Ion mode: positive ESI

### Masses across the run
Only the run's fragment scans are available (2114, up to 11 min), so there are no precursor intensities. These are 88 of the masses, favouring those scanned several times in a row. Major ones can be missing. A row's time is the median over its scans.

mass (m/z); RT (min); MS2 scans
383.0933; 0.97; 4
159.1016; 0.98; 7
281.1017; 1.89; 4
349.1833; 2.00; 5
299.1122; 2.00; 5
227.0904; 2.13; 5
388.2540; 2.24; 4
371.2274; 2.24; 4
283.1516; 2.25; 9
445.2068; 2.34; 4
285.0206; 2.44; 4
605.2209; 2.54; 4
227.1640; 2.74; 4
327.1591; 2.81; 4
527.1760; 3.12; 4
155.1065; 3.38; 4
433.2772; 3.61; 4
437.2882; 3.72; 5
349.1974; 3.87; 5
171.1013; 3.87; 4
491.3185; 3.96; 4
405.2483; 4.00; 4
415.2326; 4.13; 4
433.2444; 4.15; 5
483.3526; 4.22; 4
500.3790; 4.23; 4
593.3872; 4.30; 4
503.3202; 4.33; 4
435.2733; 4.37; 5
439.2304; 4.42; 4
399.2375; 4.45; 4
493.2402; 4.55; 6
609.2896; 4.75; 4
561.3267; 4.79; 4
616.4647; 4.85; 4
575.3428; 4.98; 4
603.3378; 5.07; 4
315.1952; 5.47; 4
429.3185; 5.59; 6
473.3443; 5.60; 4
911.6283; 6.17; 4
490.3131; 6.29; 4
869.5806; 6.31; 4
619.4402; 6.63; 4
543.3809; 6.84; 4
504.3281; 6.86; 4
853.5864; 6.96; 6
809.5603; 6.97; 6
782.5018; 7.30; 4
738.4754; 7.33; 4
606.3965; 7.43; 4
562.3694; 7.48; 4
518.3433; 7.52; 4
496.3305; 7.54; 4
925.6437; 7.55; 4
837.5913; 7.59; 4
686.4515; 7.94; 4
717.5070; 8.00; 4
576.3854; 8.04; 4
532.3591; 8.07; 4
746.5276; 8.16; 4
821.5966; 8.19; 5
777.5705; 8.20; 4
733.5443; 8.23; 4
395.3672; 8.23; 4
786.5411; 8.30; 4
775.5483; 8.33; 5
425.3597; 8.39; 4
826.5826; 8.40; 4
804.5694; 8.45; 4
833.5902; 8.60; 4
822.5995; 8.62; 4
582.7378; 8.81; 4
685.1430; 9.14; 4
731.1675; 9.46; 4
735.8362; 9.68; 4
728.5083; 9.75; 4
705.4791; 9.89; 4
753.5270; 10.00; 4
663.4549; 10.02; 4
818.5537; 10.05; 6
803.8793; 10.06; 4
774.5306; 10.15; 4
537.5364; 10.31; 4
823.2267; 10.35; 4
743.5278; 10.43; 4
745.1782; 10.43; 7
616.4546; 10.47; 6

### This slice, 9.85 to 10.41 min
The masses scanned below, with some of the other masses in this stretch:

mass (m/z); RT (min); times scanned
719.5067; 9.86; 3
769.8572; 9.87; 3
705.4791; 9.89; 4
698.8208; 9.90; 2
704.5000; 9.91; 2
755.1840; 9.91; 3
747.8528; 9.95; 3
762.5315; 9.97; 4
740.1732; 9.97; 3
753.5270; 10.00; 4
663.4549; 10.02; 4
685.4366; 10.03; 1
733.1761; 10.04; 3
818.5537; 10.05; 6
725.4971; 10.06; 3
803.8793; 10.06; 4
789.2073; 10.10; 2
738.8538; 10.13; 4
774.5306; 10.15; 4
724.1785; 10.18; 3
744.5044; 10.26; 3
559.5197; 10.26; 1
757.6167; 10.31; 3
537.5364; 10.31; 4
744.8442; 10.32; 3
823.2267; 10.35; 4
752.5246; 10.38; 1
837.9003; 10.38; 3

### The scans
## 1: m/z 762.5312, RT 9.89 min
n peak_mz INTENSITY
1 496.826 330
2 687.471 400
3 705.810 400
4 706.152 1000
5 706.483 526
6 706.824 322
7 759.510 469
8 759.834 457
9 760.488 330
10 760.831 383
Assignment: Ion formula probably C40H77NO10P+. This scan alone may not settle the call. Some main peaks are unassigned, so the spectrum may be mixed.

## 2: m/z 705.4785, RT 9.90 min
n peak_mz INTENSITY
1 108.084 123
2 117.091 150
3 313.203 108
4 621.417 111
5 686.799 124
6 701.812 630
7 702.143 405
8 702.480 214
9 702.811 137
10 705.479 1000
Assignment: By mass alone: 117.091 C6H13O2+. No formula scored well. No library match.

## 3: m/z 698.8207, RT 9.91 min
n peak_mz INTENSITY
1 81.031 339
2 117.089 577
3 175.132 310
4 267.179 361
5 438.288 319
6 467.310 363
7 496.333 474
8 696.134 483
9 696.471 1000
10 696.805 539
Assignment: No formula scored well. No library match.

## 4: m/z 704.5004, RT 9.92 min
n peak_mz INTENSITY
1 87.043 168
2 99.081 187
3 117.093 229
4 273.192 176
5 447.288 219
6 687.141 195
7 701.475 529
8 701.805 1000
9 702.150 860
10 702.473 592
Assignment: By mass alone: 99.081 C6H11O+, 87.043 C4H7O2+. No formula scored well. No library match.

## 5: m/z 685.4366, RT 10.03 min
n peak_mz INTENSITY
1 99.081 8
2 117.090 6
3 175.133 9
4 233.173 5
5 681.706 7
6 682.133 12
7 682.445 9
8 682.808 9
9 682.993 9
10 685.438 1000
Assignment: Ion formula C42H63NaO4P+; adduct and structure open. Another ion of the same compound would help confirm this.

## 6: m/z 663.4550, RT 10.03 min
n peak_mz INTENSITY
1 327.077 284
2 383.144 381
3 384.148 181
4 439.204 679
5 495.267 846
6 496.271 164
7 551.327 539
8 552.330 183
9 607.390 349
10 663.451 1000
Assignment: Tentative: Tris(2,4-di-tert-butylphenyl)phosphate (C42H63O4P, [M+H]+), CC(C)(C)c1ccc(OP(=O)(Oc2ccc(C(C)(C)C)cc2C(C)(C)C)Oc2ccc(C(C)(C)C)cc2C(C)(C)C)c(C(C)(C)C)c1, or a close isomer. Compound class: Organic acids and derivatives > Organic phosphoric acids and derivatives.
Fragment ions:
- 327.077: C18H16O4P+
- 439.204: C26H32O4P+
- 495.267: C30H40O4P+ (loss of C12H24)
- 551.327: C34H48O4P+ (loss of C8H16)
- 607.390: C38H56O4P+ (loss of C4H8)
- 663.451: precursor

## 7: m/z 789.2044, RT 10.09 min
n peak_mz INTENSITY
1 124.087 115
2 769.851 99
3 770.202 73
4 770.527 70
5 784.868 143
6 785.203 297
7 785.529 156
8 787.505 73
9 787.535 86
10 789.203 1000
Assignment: By mass alone: 124.087 C6H10N3+. No formula scored well. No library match.

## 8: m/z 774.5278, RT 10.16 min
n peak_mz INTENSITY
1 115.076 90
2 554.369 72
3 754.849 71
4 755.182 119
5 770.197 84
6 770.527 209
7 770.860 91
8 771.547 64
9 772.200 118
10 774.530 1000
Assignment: By mass alone: 115.076 C6H11O2+. No formula scored well. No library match.

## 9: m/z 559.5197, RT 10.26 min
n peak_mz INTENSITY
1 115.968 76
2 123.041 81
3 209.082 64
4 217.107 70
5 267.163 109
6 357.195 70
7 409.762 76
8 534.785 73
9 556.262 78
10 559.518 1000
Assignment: Ion formula probably C34H68N2NaO2+. Another ion of the same compound would help confirm this.

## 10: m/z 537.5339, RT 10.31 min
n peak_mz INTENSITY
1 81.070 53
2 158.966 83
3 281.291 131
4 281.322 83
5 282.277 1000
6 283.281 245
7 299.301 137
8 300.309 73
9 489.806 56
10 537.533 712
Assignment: Ion formula probably C34H69N2O2+.

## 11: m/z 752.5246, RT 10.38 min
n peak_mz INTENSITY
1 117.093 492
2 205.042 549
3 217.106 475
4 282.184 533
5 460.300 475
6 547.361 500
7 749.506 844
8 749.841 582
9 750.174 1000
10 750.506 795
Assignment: Ion formula probably C42H75NO8P+. This scan alone may not settle the call.

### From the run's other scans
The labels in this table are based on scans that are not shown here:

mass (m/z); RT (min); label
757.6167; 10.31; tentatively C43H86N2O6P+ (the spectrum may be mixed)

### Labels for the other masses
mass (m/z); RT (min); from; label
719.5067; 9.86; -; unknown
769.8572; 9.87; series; likely a PEG-type polymer or detergent, in a series 44.026 Da apart in neutral mass
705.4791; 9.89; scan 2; unknown
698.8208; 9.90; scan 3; unknown
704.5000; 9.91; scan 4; unknown
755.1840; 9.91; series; likely a PEG-type polymer or detergent, in a series 44.026 Da apart in neutral mass
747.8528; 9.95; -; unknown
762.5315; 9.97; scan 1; tentatively C40H77NO10P+ (the spectrum may be mixed)
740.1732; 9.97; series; likely a PEG-type polymer or detergent, in a series 44.026 Da apart in neutral mass
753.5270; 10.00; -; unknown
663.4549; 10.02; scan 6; tentatively Tris(2,4-di-tert-butylphenyl)phosphate or an isomer, C42H63O4P [M+H]+, usually a lab contaminant
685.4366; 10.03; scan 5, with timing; probably [M+Na]+ of the molecule that gives 663.4549 (tentatively Tris(2,4-di-tert-butylphenyl)phosphate or an isomer), usually a lab contaminant
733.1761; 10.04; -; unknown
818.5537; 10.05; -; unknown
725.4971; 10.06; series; likely a PEG-type polymer or detergent, in a series 44.026 Da apart in neutral mass
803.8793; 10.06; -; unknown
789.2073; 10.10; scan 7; unknown
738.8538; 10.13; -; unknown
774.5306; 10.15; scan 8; unknown
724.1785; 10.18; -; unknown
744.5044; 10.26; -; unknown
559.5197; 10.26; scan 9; tentatively C34H68N2NaO2+
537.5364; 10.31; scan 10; tentatively C34H69N2O2+
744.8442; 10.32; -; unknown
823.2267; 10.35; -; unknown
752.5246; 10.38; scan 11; tentatively C42H75NO8P+
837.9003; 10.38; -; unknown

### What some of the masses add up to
- At 10.02 min, 2 masses probably come from one molecule, tentatively Tris(2,4-di-tert-butylphenyl)phosphate or an isomer (C42H63O4P), usually a lab contaminant: 663.4549 [M+H]+ and 685.4366 [M+Na]+.